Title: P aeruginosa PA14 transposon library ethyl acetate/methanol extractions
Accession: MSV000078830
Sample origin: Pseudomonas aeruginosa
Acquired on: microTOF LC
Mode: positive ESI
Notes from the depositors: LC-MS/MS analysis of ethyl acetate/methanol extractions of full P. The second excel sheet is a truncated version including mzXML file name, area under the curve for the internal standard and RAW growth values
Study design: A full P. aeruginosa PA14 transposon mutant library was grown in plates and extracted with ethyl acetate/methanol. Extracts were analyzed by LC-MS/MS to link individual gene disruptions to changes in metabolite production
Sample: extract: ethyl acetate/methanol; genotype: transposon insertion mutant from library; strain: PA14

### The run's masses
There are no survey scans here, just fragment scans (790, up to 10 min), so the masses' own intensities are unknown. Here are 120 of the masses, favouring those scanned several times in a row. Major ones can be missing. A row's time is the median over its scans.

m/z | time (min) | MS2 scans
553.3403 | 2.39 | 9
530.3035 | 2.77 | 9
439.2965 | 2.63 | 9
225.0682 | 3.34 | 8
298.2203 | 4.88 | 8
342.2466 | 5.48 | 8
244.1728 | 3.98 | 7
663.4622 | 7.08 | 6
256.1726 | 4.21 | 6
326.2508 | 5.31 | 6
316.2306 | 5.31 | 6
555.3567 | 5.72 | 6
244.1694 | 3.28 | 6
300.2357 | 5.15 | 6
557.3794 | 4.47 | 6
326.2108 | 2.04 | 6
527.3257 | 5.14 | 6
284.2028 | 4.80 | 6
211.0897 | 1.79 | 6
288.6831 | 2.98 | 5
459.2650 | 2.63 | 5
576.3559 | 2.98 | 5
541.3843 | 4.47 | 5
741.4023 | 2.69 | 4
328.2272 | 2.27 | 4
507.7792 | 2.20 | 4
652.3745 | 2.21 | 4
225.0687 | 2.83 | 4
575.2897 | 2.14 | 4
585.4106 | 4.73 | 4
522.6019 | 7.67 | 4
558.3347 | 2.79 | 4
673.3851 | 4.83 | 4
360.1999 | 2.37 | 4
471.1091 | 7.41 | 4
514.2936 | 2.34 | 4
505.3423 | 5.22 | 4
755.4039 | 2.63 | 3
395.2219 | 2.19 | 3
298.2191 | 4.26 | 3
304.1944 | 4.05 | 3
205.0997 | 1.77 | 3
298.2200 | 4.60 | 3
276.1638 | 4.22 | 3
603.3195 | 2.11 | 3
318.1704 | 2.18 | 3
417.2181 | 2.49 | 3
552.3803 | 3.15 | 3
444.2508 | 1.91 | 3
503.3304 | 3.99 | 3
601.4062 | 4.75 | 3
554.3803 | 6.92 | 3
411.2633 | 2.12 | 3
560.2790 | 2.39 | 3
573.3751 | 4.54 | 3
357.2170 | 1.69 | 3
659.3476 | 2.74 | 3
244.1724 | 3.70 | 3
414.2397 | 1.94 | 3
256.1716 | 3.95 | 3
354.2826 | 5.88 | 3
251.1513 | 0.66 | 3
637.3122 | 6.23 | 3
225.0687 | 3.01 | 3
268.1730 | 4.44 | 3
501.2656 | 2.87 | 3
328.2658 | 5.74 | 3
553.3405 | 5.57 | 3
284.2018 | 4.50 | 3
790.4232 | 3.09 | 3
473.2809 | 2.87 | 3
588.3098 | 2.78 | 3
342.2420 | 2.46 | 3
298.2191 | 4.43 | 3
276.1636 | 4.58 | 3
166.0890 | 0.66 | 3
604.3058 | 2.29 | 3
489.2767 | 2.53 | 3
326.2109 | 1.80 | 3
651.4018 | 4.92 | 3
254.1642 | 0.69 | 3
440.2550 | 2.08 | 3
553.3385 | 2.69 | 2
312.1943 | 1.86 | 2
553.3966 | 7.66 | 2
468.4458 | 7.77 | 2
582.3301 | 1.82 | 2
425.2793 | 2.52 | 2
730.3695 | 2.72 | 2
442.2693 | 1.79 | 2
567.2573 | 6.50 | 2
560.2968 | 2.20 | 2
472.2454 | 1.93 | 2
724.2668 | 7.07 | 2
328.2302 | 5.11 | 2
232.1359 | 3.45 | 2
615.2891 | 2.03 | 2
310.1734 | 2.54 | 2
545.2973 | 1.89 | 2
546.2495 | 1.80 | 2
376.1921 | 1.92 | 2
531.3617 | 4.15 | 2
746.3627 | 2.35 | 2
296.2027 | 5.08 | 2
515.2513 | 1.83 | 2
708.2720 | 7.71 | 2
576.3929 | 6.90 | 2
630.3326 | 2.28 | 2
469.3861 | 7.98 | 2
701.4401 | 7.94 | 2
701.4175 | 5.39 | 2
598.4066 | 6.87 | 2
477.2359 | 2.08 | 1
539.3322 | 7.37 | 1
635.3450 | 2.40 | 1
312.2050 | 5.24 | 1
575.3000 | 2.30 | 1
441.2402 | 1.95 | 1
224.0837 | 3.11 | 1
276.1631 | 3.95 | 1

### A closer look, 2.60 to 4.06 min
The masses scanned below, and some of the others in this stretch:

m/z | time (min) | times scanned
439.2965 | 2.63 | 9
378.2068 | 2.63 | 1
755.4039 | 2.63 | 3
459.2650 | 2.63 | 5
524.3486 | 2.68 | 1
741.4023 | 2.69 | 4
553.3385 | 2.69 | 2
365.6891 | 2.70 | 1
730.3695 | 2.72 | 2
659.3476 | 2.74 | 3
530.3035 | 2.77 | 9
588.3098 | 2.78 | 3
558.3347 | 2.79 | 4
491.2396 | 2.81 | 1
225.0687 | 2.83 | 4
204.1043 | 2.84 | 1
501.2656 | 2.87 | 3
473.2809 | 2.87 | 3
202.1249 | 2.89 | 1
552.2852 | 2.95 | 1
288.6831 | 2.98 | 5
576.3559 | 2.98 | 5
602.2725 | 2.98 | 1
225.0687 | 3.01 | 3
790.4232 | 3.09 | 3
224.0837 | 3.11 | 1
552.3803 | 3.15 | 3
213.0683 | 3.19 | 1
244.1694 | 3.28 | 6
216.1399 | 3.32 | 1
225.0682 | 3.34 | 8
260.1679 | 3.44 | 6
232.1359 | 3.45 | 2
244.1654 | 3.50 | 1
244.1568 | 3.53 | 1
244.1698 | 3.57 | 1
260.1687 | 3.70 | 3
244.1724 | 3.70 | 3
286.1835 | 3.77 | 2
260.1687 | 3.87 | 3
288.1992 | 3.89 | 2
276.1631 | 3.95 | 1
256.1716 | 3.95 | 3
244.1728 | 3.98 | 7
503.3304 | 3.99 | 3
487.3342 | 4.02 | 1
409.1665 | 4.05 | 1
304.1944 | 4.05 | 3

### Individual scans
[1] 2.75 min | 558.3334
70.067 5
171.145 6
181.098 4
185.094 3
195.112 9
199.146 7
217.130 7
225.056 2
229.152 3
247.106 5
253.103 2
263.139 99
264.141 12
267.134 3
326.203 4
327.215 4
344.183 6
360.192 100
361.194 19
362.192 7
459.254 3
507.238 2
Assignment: Likely CC(C)C(N)C(=O)NC(C(=O)N1CCCC1C(=O)N1CCCC1C(=O)NC(Cc1ccccc1)C(=O)O)C(C)C or a close isomer (C29H43N5O6, [M+H]+). Class: Polypeptides.
Fragment ions: 195.112: C10H15N2O2+ | 217.130: C8H17N4O3+ | 263.139: C14H19N2O3+ | 362.192: C20H28NO5+ (C9H16N4O lost)

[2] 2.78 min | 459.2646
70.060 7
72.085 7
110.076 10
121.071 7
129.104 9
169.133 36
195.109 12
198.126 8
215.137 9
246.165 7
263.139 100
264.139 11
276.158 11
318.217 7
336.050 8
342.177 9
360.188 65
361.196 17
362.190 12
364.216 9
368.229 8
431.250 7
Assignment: Best ion formula, uncertain: C24H35N4O5+. A better scan would help confirm this.
Chance of each structure for C24H34N4O5 [M+H]+: CC(C)C(N)C(=O)N1CCCC1C(=O)N1CCCC1C(=O)NC(Cc1ccccc1)C(=O)O (in silico) (0.07) | CC(C)C(NC(=O)C1CCCN1)C(=O)N1CCCC1C(=O)NC(Cc1ccccc1)C(=O)O (in silico) (0.03) | other (0.90)
Fragment ions: 129.104: C6H13N2O+ | 169.133: C9H17N2O+ | 195.109: C5H15N4O4+ | 198.126: C14H16N+ | 215.137: C10H19N2O3+ | 263.139: C14H19N2O3+ (C10H16N2O2 lost) | 264.139: C18H18NO+ (C6H17N3O4 lost) | 318.217: C18H28N3O2+ (C6H7NO3 lost) | 342.177: C19H24N3O3+ (C5H11NO2 lost) | 360.188: C19H26N3O4+ (C5H9NO lost)

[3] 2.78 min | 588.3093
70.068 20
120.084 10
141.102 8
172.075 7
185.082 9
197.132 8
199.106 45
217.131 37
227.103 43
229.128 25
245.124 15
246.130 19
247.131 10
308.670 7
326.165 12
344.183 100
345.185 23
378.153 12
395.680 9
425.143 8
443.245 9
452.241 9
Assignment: C29H42N5O8+; most likely C29H41N5O8 as [M+H]+. No structure assigned. A better scan would help confirm this.
Fragment ions: 141.102: C7H13N2O+ | 172.075: C11H10NO+ | 197.132: C15H17+ | 227.103: C10H15N2O4+ | 229.128: C9H17N4O3+ | 245.124: C9H17N4O4+ | 246.130: C18H16N+ | 326.165: C10H24N5O7+ | 378.153: C19H24NO7+

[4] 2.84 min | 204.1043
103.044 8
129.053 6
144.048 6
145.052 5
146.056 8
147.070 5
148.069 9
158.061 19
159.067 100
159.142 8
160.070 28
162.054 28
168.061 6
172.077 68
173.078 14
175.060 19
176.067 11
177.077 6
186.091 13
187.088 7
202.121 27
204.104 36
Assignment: Probably not a sample metabolite as such: calcium adduct ion, CaC11H18N+.

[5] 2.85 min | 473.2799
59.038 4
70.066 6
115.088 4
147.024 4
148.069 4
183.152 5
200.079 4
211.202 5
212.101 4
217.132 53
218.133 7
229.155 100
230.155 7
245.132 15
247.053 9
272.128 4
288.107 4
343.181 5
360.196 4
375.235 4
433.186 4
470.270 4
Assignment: C25H37N4O5+; most likely C25H36N4O5 as [M+H]+. No structure assigned. Class: Polypeptides. A better scan would help confirm this.
Chance of each structure for C25H36N4O5 [M+H]+: CCC(C)C(NC(=O)C1CCCN1C(=O)C(Cc1ccccc1)NC(=O)C1CCCN1)C(=O)O (in silico) (0.17) | CC(C)CC(NC(=O)C1CCCN1C(=O)C(Cc1ccccc1)NC(=O)C1CCCN1)C(=O)O (in silico) (0.03) | other (0.80)
Fragment ions: 70.066: C4H8N+ | 212.101: C9H14N3O3+ | 217.132: C13H17N2O+ | 229.155: C11H21N2O3+ | 230.155: C15H20NO+ | 245.132: C19H17+ | 343.181: C23H23N2O+ | 360.196: C24H26NO2+ | 375.235: C20H31N4O3+ (C5H6O2 lost)

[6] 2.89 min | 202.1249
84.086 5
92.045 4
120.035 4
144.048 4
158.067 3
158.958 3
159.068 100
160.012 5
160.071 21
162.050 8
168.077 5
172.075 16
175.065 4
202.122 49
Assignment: C13H16NO+; most likely C13H15NO as [M+H]+. No structure assigned. A better scan would help confirm this.
Chance of each structure for C13H15NO [M+H]+: 2-butyl-1H-quinolin-4-one, CCCCc1cc(=O)c2ccccc2[nH]1 (0.46) | 2-(2-methylpropyl)-1H-quinolin-4-one, CC(C)Cc1cc(=O)c2ccccc2[nH]1 (0.04) | other (0.50)
Fragment ions: 172.075: C11H10NO+ (C2H6 lost) | 202.122: C13H16NO+ (precursor)

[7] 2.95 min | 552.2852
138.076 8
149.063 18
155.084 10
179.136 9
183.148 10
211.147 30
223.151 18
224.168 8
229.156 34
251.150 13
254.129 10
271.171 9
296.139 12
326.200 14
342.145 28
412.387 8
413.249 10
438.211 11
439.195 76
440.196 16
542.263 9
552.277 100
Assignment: Best ion formula, uncertain: C27H39N5NaO6+. Another ion of the same compound would help confirm this.

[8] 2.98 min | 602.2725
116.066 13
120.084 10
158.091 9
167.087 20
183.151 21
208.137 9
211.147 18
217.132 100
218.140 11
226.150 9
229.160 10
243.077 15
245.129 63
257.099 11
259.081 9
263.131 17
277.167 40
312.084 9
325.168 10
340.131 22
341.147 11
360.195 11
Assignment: Best ion formula, uncertain: C29H40N5O7S+. A better scan would help confirm this.
Chance of each structure for C29H39N5O7S [M+H]+: CSCCC(NC(=O)C1CCC(=O)N1)C(=O)N1CCCC1C(=O)NC(Cc1ccccc1)C(=O)N1CCCC1C(=O)O (in silico) (0.14) | other (0.86)
Fragment ions: 120.084: C5H14NS+ | 158.091: C6H12N3O2+ | 167.087: C13H11+ | 183.151: C10H19N2O+ | 208.137: C9H22NO2S+ | 211.147: C16H19+ | 217.132: C13H17N2O+ | 226.150: C6H20N5O4+

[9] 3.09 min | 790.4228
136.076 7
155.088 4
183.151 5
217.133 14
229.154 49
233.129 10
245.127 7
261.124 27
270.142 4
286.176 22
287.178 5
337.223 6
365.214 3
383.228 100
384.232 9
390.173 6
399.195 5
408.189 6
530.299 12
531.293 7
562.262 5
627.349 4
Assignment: Likely CCC(C)C(NC(=O)C1CCCN1C(=O)CNC(=O)C1CCCN1C(=O)C(Cc1ccccc1)NC(=O)C1CCCN1C(=O)C(N)Cc1ccc(O)cc1)C(=O)O or a close isomer (C41H55N7O9, [M+H]+).
Fragment ions: 136.076: C8H10NO+ | 183.151: C10H19N2O+ | 217.133: C13H17N2O+ | 229.154: C11H21N2O3+ | 233.129: C13H17N2O2+ | 261.124: C14H17N2O3+

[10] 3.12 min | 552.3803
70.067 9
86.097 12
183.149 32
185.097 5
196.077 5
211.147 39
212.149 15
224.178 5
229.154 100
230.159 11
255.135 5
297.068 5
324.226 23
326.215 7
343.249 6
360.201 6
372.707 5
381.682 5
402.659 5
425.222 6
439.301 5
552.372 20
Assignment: C28H50N5O6+; most likely C28H49N5O6 as [M+H]+. No structure assigned.
Chance of each structure for C28H49N5O6 [M+H]+: CC(C)CC(N)C(=O)N1CCCC1C(=O)NC(CC(C)C)C(=O)N1CCCC1C(=O)NC(CC(C)C)C(=O)O (0.15) | CCC(C)C(N)C(=O)N1CCCC1C(=O)NC(C(=O)N1CCCC1C(=O)NC(C(=O)O)C(C)CC)C(C)CC (in silico) (0.03) | other (0.82)
Fragment ions: 86.097: C5H12N+ | 183.149: C10H19N2O+ | 185.097: C13H13O+ | 196.077: C13H10NO+ | 211.147: C16H19+ | 224.178: C12H22N3O+ | 229.154: C11H21N2O3+ | 552.372: C28H50N5O6+ (precursor)

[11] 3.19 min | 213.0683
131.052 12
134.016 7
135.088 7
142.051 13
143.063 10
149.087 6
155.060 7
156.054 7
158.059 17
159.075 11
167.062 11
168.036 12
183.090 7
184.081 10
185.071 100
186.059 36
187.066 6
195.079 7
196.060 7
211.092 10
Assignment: [M+H]+ of C12H8N2O2; best candidate, uncertain: 2-Amino-3H-phenoxazin-3-one, Nc1cc2nc3ccccc3oc-2cc1=O.
Chance of each structure for C12H8N2O2 [M+H]+: 2-Amino-3H-phenoxazin-3-one, Nc1cc2nc3ccccc3oc-2cc1=O (0.67) | other (0.33)
Fragment ions: 155.060: C10H7N2+ (C2H2O2 lost) | 158.059: C10H8NO+ (C2HNO lost) | 167.062: C11H7N2+ (CH2O2 lost) | 185.071: C11H9N2O+ (CO lost)

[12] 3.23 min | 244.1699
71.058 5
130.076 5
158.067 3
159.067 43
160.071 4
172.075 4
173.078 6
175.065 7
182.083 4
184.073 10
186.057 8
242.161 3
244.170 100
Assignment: [M+H]+ of C16H21NO, probably HHQ, CCCCCCCc1cc(=O)c2ccccc2[nH]1. Class: Quinolines and derivatives.
Chance of each structure for C16H21NO [M+H]+: HHQ, CCCCCCCc1cc(=O)c2ccccc2[nH]1 (0.80) | other (0.20)
Fragment ions: 172.075: C11H10NO+ (*CCc1cc(=O)c2ccccc2[nH]1) | 244.170: C16H22NO+ (precursor)

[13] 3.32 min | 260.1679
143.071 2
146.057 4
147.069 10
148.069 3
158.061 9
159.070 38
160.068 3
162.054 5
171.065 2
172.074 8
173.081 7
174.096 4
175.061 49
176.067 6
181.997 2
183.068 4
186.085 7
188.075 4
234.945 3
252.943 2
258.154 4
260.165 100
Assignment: Probably not a sample metabolite as such: calcium adduct ion, CaC15H26N+.

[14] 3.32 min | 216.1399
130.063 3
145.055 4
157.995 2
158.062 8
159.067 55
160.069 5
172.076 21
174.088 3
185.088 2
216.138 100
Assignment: [M+H]+ of C14H17NO; best candidate, uncertain: Pseudane V, CCCCCc1cc(=O)c2ccccc2[nH]1. Class: Quinolines and derivatives.
Chance of each structure for C14H17NO [M+H]+: Pseudane V, CCCCCc1cc(=O)c2ccccc2[nH]1 (0.54) | 2-isopentylquinoline-4-one, CC(C)CCc1cc(=O)c2ccccc2[nH]1 (0.10) | other (0.36)
Fragment ions: 172.076: C11H10NO+ (C3H8 lost) | 216.138: C14H18NO+ (precursor)

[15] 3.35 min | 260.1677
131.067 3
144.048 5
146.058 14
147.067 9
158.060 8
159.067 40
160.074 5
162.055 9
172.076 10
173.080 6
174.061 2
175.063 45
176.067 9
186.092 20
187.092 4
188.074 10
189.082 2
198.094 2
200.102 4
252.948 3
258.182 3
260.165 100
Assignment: Probably not a sample metabolite as such: calcium adduct ion, CaC15H26N+.

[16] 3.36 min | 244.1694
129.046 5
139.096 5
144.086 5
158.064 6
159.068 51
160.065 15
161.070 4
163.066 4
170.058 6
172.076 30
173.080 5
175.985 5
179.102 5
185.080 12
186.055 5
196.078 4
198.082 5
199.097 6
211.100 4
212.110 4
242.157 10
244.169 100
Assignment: C16H22NO+; most likely C16H21NO as [M+H]+. No structure assigned.
Fragment ions: 172.076: C11H10NO+ (C5H12 lost) | 244.169: C16H22NO+ (precursor)

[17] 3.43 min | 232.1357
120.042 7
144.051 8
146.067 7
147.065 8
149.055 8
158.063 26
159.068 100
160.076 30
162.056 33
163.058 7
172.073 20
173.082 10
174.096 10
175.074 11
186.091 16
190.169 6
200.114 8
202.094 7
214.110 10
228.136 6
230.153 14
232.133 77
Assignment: C14H18NO2+; most likely C14H17NO2 as [M+H]+. No structure assigned. Class: Quinolines and derivatives. A better scan would help confirm this.
Chance of each structure for C14H17NO2 [M+H]+: 1-hydroxy-2-pentylquinolin-4-one, CCCCCc1cc(=O)c2ccccc2n1O (0.45) | other (0.55)
Fragment ions: 160.076: C10H10NO+ (C4H8O lost) | 162.056: C9H8NO2+ (C5H10 lost) | 175.074: C11H11O2+ (C3H7N lost) | 186.091: C12H12NO+ (C2H6O lost) | 232.133: C14H18NO2+ (precursor)

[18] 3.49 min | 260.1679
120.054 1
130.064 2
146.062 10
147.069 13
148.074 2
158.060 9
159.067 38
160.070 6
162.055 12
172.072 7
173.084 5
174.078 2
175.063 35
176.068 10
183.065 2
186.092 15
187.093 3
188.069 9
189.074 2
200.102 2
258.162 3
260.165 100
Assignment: Probably not a sample metabolite as such: calcium adduct ion, CaC15H26N+.

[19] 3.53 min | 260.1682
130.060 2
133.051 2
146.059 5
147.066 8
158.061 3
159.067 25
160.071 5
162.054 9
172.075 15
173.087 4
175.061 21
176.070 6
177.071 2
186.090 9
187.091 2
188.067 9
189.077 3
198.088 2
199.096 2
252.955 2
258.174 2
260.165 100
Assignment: Probably not a sample metabolite as such: calcium adduct ion, CaC15H26N+.

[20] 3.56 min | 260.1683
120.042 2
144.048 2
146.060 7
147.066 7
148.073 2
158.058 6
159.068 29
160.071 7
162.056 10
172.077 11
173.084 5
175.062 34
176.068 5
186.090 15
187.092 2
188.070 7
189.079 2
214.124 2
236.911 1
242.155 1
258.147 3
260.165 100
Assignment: Probably not a sample metabolite as such: calcium adduct ion, CaC15H26N+.

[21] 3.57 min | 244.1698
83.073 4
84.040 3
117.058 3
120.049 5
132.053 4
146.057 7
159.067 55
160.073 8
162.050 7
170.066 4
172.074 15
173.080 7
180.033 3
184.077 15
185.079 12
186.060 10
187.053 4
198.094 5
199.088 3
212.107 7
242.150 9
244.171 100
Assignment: Best ion formula, uncertain: C16H22NO+. A better scan would help confirm this.

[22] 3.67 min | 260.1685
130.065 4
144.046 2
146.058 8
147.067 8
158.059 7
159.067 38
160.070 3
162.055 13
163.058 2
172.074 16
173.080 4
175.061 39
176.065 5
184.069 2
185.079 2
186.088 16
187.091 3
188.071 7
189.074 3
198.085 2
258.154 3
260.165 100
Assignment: Probably not a sample metabolite as such: calcium adduct ion, CaC15H26N+.

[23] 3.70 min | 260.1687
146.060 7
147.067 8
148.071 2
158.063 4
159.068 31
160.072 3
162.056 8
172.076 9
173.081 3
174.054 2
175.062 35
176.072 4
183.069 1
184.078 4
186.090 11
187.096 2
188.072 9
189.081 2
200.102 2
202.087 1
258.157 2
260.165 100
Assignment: Probably not a sample metabolite as such: calcium adduct ion, CaC15H26N+.

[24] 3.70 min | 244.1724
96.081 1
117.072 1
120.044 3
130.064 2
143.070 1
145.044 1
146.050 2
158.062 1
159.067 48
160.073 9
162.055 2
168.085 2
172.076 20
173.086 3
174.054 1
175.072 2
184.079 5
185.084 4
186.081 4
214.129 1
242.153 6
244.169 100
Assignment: Best ion formula, uncertain: C16H22NO+. A better scan would help confirm this.
Fragment ions: 120.044: C7H6NO+ (C9H16 lost) | 130.064: C9H8N+ (C7H14O lost) | 172.076: C11H10NO+ (C5H12 lost) | 244.169: C16H22NO+ (precursor)

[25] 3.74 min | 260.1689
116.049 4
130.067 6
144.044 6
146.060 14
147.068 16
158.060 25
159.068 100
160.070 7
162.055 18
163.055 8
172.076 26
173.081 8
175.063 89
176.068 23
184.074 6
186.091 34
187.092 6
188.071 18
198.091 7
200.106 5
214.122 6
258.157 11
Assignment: Probably not a sample metabolite as such: calcium adduct ion, CaC15H26N+.

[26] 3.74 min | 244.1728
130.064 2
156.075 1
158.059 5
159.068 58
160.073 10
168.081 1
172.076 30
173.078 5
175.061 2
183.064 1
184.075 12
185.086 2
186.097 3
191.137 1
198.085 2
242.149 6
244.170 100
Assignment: Best ion formula, uncertain: C16H22NO+. A better scan would help confirm this.
Fragment ions: 130.064: C9H8N+ (C7H14O lost) | 158.059: C10H8NO+ (C6H14 lost) | 172.076: C11H10NO+ (C5H12 lost) | 244.170: C16H22NO+ (precursor)

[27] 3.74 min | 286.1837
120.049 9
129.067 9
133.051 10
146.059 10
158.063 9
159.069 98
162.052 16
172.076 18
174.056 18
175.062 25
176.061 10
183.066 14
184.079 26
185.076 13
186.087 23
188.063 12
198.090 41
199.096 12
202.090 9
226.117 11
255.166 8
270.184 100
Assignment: C18H24NO2+; most likely C18H23NO2 as [M+H]+. No structure assigned.
Chance of each structure for C18H23NO2 [M+H]+: CCCCCC=CCc1c(C)c(O)c2ccccc2[n+]1[O-] (0.15) | 1-hydroxy-2-(non-1-en-1-yl)quinolin-4-one, CCCCCCCC=Cc1cc(=O)c2ccccc2n1O (0.03) | other (0.82)
Fragment ions: 146.059: C9H8NO+ (C9H16O lost) | 172.076: C11H10NO+ (C7H14O lost) | 174.056: C10H8NO2+ (C8H16 lost) | 198.090: C13H12NO+ (C5H12O lost)

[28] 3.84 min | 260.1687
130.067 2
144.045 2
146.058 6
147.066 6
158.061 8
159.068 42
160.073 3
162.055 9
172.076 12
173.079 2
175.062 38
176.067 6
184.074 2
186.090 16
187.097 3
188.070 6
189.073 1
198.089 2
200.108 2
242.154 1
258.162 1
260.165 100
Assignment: Probably not a sample metabolite as such: calcium adduct ion, CaC15H26N+.

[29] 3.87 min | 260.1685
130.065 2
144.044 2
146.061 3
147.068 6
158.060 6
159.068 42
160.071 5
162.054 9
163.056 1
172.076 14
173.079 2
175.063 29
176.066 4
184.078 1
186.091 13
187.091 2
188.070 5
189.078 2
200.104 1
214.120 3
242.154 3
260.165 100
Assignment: Probably not a sample metabolite as such: calcium adduct ion, CaC15H26N+.

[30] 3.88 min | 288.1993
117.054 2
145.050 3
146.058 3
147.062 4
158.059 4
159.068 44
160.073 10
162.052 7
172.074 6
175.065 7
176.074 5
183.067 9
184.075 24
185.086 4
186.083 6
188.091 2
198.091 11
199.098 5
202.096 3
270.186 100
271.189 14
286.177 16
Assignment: Best ion formula, uncertain: C18H26NO2+. A better scan would help confirm this.
Fragment ions: 158.059: C10H8NO+ (C8H18O lost) | 172.074: C11H10NO+ (C7H16O lost) | 270.186: C18H24NO+ (H2O lost)

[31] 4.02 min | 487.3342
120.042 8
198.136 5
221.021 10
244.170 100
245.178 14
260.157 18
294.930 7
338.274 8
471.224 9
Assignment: [2M+H]+ of C16H21NO, probably HHQ, CCCCCCCc1cc(=O)c2ccccc2[nH]1. Class: Quinolines and derivatives. Another ion of the same compound would help confirm this.
Fragment ions: 244.170: C16H22NO+

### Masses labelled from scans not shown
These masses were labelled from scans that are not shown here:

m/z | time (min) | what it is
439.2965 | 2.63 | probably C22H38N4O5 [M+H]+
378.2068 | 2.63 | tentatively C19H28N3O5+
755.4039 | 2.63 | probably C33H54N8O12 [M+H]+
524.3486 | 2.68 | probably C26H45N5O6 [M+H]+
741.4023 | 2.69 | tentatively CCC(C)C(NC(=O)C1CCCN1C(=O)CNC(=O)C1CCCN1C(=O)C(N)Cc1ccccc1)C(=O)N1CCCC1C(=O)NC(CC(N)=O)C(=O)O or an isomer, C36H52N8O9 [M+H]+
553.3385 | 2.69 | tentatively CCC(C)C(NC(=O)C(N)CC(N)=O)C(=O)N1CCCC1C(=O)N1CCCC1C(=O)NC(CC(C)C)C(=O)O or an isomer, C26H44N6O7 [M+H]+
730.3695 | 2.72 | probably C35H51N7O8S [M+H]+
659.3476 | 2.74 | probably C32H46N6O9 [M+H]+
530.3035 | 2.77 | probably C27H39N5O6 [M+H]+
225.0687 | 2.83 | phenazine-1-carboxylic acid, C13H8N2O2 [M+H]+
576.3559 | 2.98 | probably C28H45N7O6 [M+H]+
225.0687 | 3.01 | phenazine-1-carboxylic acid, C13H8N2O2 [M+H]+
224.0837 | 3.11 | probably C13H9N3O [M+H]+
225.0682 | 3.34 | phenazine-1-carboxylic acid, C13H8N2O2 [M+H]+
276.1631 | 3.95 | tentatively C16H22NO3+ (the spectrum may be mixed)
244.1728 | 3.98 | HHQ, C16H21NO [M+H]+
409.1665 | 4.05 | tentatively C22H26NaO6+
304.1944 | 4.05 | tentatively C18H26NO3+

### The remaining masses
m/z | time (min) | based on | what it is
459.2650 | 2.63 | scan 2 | tentatively C24H35N4O5+
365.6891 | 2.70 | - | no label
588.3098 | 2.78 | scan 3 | probably C29H41N5O8 [M+H]+
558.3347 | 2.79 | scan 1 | likely CC(C)C(N)C(=O)NC(C(=O)N1CCCC1C(=O)N1CCCC1C(=O)NC(Cc1ccccc1)C(=O)O)C(C)C or an isomer, C29H43N5O6 [M+H]+
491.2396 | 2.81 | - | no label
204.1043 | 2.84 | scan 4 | probably a calcium adduct ion
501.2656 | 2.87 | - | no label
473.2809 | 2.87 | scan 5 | probably C25H36N4O5 [M+H]+
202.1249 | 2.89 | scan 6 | probably C13H15NO [M+H]+
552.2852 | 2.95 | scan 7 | tentatively C27H39N5NaO6+
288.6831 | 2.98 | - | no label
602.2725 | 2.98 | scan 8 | tentatively C29H40N5O7S+
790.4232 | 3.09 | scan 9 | likely CCC(C)C(NC(=O)C1CCCN1C(=O)CNC(=O)C1CCCN1C(=O)C(Cc1ccccc1)NC(=O)C1CCCN1C(=O)C(N)Cc1ccc(O)cc1)C(=O)O or an isomer, C41H55N7O9 [M+H]+
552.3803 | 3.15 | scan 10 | probably C28H49N5O6 [M+H]+
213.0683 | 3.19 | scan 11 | tentatively 2-Amino-3H-phenoxazin-3-one, C12H8N2O2 [M+H]+
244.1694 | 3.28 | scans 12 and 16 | likely HHQ, C16H21NO [M+H]+
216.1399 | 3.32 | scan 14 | tentatively Pseudane V, C14H17NO [M+H]+
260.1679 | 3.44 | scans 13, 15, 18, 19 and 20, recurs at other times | probably a calcium adduct ion (perhaps background, or a peak's tail)
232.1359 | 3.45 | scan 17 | probably C14H17NO2 [M+H]+
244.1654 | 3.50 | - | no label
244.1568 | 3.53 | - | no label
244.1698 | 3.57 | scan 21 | tentatively C16H22NO+
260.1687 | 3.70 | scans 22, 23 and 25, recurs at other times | probably a calcium adduct ion (perhaps background, or a peak's tail)
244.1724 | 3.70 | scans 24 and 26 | tentatively C16H22NO+
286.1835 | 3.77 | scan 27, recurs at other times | probably C18H23NO2 [M+H]+ (perhaps background, or a peak's tail)
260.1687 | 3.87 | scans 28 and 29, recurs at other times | probably a calcium adduct ion (perhaps background, or a peak's tail)
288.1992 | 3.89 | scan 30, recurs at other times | tentatively C18H26NO2+ (perhaps background, or a peak's tail)
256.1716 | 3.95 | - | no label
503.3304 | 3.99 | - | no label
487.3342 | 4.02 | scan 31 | likely HHQ, C16H21NO [2M+H]+